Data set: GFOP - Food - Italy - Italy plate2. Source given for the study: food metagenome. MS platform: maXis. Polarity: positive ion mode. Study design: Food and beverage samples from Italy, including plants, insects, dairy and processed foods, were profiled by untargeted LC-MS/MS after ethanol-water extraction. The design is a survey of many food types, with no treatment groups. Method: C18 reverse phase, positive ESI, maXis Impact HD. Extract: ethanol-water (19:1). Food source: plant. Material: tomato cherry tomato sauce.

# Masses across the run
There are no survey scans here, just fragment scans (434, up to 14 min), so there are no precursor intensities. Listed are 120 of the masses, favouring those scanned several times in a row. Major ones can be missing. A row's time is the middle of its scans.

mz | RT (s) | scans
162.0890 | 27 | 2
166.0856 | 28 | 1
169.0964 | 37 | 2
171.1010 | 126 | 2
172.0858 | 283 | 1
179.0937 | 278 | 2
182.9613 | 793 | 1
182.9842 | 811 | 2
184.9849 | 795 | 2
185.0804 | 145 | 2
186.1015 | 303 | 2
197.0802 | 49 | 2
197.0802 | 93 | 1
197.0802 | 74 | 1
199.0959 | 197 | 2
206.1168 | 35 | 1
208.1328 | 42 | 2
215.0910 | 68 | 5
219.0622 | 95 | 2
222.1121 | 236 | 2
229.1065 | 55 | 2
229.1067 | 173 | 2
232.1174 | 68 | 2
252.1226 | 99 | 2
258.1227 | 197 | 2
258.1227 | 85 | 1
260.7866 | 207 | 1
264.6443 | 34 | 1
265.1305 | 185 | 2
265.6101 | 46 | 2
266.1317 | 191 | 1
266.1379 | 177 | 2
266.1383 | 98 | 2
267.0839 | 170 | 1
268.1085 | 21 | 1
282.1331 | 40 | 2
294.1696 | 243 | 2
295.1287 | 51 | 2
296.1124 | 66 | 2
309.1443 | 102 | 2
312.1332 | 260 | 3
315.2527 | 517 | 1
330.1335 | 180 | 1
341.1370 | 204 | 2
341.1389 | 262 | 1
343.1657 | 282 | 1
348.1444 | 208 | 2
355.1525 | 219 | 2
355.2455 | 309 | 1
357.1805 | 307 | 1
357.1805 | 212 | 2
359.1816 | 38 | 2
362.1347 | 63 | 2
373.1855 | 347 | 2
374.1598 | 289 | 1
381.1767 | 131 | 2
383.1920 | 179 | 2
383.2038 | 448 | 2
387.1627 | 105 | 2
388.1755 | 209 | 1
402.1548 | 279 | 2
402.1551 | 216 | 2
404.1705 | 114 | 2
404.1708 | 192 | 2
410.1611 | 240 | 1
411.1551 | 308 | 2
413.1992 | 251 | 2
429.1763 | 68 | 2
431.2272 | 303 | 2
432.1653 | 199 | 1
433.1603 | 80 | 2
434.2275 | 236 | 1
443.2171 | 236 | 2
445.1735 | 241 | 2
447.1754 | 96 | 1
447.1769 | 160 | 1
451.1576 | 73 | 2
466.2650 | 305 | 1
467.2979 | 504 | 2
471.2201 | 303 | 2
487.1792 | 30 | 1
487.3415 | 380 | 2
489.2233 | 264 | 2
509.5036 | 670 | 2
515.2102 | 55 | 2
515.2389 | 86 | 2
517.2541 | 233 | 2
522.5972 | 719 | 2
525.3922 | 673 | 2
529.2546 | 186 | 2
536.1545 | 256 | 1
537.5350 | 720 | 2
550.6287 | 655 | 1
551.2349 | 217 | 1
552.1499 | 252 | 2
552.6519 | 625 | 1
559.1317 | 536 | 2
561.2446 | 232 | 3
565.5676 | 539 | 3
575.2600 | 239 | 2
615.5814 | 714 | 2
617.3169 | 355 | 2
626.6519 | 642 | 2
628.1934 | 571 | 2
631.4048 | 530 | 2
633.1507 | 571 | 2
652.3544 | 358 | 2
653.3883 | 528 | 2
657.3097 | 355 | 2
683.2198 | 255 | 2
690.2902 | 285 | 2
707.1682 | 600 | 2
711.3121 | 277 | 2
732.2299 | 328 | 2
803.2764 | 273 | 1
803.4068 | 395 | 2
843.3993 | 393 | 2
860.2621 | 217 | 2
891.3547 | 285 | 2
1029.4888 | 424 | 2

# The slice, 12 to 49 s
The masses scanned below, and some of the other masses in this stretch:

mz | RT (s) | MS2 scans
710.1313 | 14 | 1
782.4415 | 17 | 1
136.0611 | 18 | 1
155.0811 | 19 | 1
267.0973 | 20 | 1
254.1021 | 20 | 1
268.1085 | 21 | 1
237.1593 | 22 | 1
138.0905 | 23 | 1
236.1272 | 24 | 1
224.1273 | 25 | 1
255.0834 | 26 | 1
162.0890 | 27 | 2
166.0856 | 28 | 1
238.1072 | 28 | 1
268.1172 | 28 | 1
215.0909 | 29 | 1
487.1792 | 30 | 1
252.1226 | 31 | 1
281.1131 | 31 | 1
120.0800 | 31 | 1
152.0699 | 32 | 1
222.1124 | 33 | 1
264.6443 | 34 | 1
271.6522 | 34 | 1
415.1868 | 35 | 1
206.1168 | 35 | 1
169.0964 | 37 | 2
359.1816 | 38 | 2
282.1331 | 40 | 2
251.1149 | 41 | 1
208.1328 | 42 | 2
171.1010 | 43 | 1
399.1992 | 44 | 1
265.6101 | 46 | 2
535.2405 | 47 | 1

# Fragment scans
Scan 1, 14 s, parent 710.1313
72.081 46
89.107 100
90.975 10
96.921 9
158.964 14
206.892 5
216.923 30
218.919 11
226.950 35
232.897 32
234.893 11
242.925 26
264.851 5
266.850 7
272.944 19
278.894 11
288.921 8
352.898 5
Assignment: Small ions: 89.107 C4H13N2+, 72.081 C4H10N+.

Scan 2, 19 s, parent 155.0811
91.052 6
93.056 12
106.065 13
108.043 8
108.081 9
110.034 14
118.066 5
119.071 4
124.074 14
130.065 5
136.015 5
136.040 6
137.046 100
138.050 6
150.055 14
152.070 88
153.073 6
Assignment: Best ion formula, uncertain: C7H11N2O2+.

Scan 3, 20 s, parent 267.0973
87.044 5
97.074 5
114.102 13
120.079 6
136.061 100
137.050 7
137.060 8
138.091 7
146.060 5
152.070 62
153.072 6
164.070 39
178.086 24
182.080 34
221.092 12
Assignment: C12H15N2O5+; most likely C12H14N2O5 as [M+H]+. No structure assigned.
Fragment ions: 221.092 C11H13N2O3+ loss of CH2O2; 182.080 C9H12NO3+ loss of C3H3NO2; 178.086 C10H12NO2+ loss of C2H3NO3; 152.070 C8H10NO2+; 146.060 C9H8NO+; 138.091 C8H12NO+; 120.079 C8H10N+; 87.044 C4H7O2+

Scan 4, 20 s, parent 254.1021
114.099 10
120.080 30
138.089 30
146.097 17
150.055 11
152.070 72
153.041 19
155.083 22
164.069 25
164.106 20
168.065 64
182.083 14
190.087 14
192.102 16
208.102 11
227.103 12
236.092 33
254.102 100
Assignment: C12H16NO5+; most likely C12H15NO5 as [M+H]+. No structure assigned.
Chance of each structure for C12H15NO5 [M+H]+: 0.37 CC(O)C1C(=O)N2C(C(=O)O)=C3CCCOC3C12; 0.18 O=C(O)CCCn1c(O)c2c(c1O)C1CCC2O1; 0.45 other
Fragment ions: 254.102 C12H16NO5+ (precursor); 236.092 C12H14NO4+ loss of H2O; 192.102 C11H14NO2+ loss of CH2O3; 190.087 C11H12NO2+ loss of CH2O2 + H2O; 168.065 C8H10NO3+ loss of C4H6O2; 164.106 C10H14NO+ loss of C2H2O4; 153.041 C7H7NO3+•; 152.070 C8H10NO2+; 120.080 C8H10N+

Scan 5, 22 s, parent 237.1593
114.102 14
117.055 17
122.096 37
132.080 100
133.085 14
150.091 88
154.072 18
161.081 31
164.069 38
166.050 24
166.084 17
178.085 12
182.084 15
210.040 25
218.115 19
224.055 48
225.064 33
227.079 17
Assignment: C13H21N2O2+; most likely C13H20N2O2 as [M+H]+. No structure assigned.
Fragment ions: 178.085 C10H12NO2+ loss of C3H9N; 154.072 C7H10N2O2+•; 150.091 C9H12NO+ loss of C4H9NO; 132.080 C9H10N+; 122.096 C8H12N+

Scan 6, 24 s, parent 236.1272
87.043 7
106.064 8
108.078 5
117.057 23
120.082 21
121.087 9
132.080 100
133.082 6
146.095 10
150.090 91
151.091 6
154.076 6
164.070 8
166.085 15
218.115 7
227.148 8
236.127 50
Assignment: Best ion formula, uncertain: C13H18NO3+.
Fragment ions: 236.127 C13H18NO3+ (precursor); 166.085 C9H12NO2+ loss of C4H6O; 150.090 C9H12NO+ loss of C4H6O2; 146.095 C10H12N+ loss of C3H6O3; 132.080 C9H10N+; 117.057 C8H7N+•; 106.064 C7H8N+; 87.043 C4H7O2+

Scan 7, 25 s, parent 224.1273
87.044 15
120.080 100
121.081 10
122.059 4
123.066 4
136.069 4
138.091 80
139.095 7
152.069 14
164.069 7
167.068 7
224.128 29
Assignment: Best ion formula, uncertain: C12H18NO3+.
Fragment ions: 224.128 C12H18NO3+ (precursor); 167.068 C9H11O3+ loss of C3H7N; 152.069 C8H10NO2+ loss of C4H8O; 138.091 C8H12NO+ loss of C4H6O2; 122.059 C7H8NO+; 120.080 C8H10N+; 87.044 C4H7O2+

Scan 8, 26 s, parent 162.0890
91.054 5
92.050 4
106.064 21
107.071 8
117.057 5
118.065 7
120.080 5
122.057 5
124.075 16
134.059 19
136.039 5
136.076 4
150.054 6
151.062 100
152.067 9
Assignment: Small ions: 118.065 C8H8N+, 106.064 C7H8N+.

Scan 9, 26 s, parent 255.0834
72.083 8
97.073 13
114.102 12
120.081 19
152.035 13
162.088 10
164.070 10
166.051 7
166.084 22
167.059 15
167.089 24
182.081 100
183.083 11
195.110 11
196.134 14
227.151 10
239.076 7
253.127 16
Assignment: Small ions: 120.081 C8H10N+, 114.102 C5H12N3+. Commonly read as 120.081 (phenylalanine immonium), though other structures fit.

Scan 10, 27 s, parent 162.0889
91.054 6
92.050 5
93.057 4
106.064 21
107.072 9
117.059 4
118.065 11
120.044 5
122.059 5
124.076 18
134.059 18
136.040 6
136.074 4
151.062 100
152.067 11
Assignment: Small ions: 124.076 C7H10NO+, 118.065 C8H8N+, 106.064 C7H8N+, 92.050 C6H6N+.

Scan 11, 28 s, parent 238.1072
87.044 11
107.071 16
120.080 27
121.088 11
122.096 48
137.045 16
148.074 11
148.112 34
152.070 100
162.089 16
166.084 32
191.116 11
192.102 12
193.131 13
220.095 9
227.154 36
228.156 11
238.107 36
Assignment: C12H16NO4+; most likely C12H15NO4 as [M+H]+. No structure assigned.
Fragment ions: 238.107 C12H16NO4+ (precursor); 220.095 C12H14NO3+ loss of H2O; 152.070 C8H10NO2+ loss of C4H6O2; 148.112 C10H14N+ loss of C2H2O4; 148.074 C9H10NO+ loss of C3H6O3; 122.096 C8H12N+; 121.088 C8H11N+•; 120.080 C8H10N+; 107.071 C7H9N+•; 87.044 C4H7O2+

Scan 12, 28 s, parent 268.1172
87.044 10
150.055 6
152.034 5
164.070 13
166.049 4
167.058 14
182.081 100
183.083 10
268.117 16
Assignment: C13H18NO5+; most likely C13H17NO5 as [M+H]+. No structure assigned.
Fragment ions: 268.117 C13H18NO5+ (precursor); 182.081 C9H12NO3+ loss of C4H6O2; 167.058 C8H9NO3+•; 166.049 C8H8NO3+; 152.034 C7H6NO3+; 150.055 C8H8NO2+; 87.044 C4H7O2+

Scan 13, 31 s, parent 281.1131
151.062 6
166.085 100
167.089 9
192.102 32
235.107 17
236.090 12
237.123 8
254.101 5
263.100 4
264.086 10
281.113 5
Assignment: C13H17N2O5+; most likely C13H16N2O5 as [M+H]+. No structure assigned. Likely class: Carboxylic acids and derivatives.
Chance of each structure for C13H16N2O5 [M+H]+: 0.10 Asp-Phe, NC(CC(=O)O)C(=O)NC(Cc1ccccc1)C(=O)O; 0.90 other
Fragment ions: 281.113 C13H17N2O5+ (precursor); 264.086 C13H14NO5+ loss of NH3; 263.100 C13H15N2O4+ loss of H2O; 254.101 C12H16NO5+ loss of HCN; 237.123 C12H17N2O3+ loss of CO2; 236.090 C12H14NO4+ loss of CH3NO; 235.107 C12H15N2O3+ loss of CH2O2; 192.102 C11H14NO2+ loss of C2H3NO3; 166.085 C9H12NO2+

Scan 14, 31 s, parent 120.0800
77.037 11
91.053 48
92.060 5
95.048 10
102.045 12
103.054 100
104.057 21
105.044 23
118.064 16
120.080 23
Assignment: Ion formula C8H10N+; adduct and structure open.
Fragment ions: 120.080 C8H10N+ (precursor); 103.054 C8H7+ loss of NH3; 102.045 C8H6+•; 91.053 C7H7+ loss of CH3N

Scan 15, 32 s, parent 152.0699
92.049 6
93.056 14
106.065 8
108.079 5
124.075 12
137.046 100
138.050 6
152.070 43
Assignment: C8H10NO2+; most likely C8H9NO2 as [M+H]+. No structure assigned.
Chance of each structure for C8H9NO2 [M+H]+: 0.34 4-(Methylamino)benzoic acid, CNc1ccc(C(=O)O)cc1; 0.09 3-(methylamino)benzoic acid, CNc1cccc(C(=O)O)c1; 0.09 2-ethylisonicotinic acid, CCc1cc(C(=O)O)ccn1; 0.48 other
Fragment ions: 152.070 C8H10NO2+ (precursor); 124.075 C7H10NO+ loss of CO; 106.065 C7H8N+ loss of CH2O2; 93.056 C6H7N+•; 92.049 C6H6N+ loss of C2H4O2

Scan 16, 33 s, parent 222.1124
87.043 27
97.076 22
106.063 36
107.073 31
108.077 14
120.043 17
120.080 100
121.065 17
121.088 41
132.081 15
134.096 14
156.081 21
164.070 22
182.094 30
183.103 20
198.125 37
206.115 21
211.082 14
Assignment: C12H16NO3+; most likely C12H15NO3 as [M+H]+. No structure assigned.
Fragment ions: 156.081 C11H10N+; 134.096 C9H12N+ loss of C3H4O3; 132.081 C9H10N+ loss of C3H6O3; 121.088 C8H11N+•; 121.065 C8H9O+; 120.080 C8H10N+; 107.073 C7H9N+•; 87.043 C4H7O2+

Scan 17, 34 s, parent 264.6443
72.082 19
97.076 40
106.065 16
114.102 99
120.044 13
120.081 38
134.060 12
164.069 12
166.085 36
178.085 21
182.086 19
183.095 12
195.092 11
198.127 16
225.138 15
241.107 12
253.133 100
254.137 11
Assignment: Not annotated.

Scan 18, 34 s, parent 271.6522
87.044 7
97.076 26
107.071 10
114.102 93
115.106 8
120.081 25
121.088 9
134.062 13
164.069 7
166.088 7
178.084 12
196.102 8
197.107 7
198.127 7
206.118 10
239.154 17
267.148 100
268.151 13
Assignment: Not annotated.

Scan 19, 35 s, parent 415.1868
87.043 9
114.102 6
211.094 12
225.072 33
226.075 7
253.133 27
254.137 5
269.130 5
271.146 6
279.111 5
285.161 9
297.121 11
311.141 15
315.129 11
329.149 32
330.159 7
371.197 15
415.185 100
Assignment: Mass differences fit C6H10O5 to 253.133. Small ions: 114.102 C5H12N3+, 87.043 C4H7O2+.

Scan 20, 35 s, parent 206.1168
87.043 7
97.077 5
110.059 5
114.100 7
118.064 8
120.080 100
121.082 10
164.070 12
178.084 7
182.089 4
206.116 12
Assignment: Candidate ion formulas, none certain: C12H16NO2+, score 0.45. Small ions: 120.080 C8H10N+, 118.064 C8H8N+. Commonly read as 120.080 (phenylalanine immonium), though other structures fit.

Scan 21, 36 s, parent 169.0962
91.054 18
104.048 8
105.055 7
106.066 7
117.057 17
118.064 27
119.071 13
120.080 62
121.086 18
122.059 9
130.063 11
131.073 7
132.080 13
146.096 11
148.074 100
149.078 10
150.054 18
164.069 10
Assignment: Best ion formula, uncertain: C8H13N2O2+. Much of the strong signal is not assigned to this ion.

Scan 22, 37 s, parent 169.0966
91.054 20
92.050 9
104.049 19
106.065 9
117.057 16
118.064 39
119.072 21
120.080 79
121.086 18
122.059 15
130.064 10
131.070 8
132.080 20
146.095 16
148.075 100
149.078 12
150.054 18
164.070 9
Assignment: Best ion formula, uncertain: C8H13N2O2+.

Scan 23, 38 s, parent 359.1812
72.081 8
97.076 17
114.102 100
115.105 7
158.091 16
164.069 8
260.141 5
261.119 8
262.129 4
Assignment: Small ions: 97.076 C5H9N2+, 72.081 C4H10N+.

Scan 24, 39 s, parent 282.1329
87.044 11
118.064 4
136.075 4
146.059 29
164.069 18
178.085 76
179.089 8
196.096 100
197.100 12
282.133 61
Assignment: [M+H]+ of C14H19NO5; best candidate, uncertain: Sanfetrinem, COC1CCCC2C1=C(C(=O)O)N1C(=O)C(C(C)O)C21.
Chance of each structure for C14H19NO5 [M+H]+: 0.50 Sanfetrinem, COC1CCCC2C1=C(C(=O)O)N1C(=O)C(C(C)O)C21; 0.08 COC1CCC2C(=C(C(=O)O)N3C(=O)C(C(C)O)C23)C1; 0.42 other
Fragment ions: 282.133 C14H20NO5+ (precursor); 196.096 C10H14NO3+ loss of C4H6O2; 178.085 C10H12NO2+; 146.059 C9H8NO+; 136.075 C8H10NO+; 118.064 C8H8N+; 87.044 C4H7O2+

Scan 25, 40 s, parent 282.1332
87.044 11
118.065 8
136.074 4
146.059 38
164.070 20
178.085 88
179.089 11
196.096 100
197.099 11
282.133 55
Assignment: [M+H]+ of C14H19NO5; best candidate, uncertain: Sanfetrinem, COC1CCCC2C1=C(C(=O)O)N1C(=O)C(C(C)O)C21.
Chance of each structure for C14H19NO5 [M+H]+: 0.50 Sanfetrinem, COC1CCCC2C1=C(C(=O)O)N1C(=O)C(C(C)O)C21; 0.08 COC1CCC2C(=C(C(=O)O)N3C(=O)C(C(C)O)C23)C1; 0.42 other
Fragment ions: 282.133 C14H20NO5+ (precursor); 196.096 C10H14NO3+ loss of C4H6O2; 178.085 C10H12NO2+; 146.059 C9H8NO+; 136.074 C8H10NO+; 118.065 C8H8N+; 87.044 C4H7O2+

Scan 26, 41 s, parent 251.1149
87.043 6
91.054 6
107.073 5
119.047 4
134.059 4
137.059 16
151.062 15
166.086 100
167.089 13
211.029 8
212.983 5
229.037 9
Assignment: Candidate ion formulas, none certain: C11H15N4O3+, score 0.09. Small ions: 91.054 C7H7+, 87.043 C4H7O2+.

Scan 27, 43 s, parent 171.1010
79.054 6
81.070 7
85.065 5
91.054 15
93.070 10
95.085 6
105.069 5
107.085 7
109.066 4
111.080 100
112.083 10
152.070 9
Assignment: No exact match. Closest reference: Godecke, O=C1CC2(CCCCC2)CO1 ([M+H]+ 155.1067), shifted by +15.9949 (+O). That gives C9H14O3 ([M+H]+). Treat the relationship as a lead only.
Fragment ions: 111.080 C7H11O+ loss of C2H4O2; 95.085 C7H11+ loss of C2H4O3; 93.070 C7H9+ loss of C2H6O3; 91.054 C7H7+; 81.070 C6H9+ loss of C3H6O3; 79.054 C6H7+ loss of C3H8O3

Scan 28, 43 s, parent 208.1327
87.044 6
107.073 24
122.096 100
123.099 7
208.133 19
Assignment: Ion formula C12H18NO2+; adduct and structure open.
Fragment ions: 208.133 C12H18NO2+ (precursor); 122.096 C8H12N+ loss of C4H6O2; 107.073 C7H9N+•; 87.044 C4H7O2+

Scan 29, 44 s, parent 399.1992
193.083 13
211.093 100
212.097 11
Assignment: Best ion formula, uncertain: C18H32NaO8+.
Fragment ions: 211.093 C9H16NaO4+; 193.083 C9H14NaO3+

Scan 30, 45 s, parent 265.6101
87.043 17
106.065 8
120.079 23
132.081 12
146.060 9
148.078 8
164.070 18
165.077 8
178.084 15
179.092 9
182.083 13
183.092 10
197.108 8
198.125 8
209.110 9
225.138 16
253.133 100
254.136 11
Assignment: No confident match or formula.

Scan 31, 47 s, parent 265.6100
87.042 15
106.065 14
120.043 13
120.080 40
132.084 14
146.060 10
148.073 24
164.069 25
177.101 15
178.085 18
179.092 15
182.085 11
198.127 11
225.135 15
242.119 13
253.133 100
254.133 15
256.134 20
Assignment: Unassigned.

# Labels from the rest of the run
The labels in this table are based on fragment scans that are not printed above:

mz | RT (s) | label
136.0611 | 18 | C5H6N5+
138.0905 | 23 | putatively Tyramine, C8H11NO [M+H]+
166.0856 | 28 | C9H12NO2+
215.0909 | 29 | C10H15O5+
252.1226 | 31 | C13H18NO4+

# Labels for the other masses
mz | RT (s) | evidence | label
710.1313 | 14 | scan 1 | no label
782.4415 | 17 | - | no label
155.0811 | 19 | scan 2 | tentatively C7H11N2O2+
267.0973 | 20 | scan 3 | probably C12H14N2O5 [M+H]+
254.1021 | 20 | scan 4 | probably C12H15NO5 [M+H]+
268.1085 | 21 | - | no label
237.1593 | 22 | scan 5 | probably C13H20N2O2 [M+H]+
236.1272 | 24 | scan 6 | tentatively C13H18NO3+
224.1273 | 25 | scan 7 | tentatively C12H18NO3+
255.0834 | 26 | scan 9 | no label
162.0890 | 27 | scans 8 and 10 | no label
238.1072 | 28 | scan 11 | probably C12H15NO4 [M+H]+
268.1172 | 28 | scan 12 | probably C13H17NO5 [M+H]+
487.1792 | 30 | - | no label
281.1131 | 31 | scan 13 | probably C13H16N2O5 [M+H]+
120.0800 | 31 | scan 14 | C8H10N+
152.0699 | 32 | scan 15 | probably C8H9NO2 [M+H]+
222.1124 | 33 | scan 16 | probably C12H15NO3 [M+H]+
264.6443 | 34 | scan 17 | no label
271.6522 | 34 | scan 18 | no label
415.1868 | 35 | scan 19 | no label
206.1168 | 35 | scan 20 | no label
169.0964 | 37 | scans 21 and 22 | tentatively C8H13N2O2+ (the spectrum may be mixed)
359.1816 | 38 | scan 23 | no label
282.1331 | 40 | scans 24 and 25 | tentatively Sanfetrinem, C14H19NO5 [M+H]+
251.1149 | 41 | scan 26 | no label
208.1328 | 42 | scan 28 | C12H18NO2+
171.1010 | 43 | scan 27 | probably C9H14O3 [M+H]+
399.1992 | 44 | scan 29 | tentatively C18H32NaO8+
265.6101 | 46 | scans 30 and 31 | no label
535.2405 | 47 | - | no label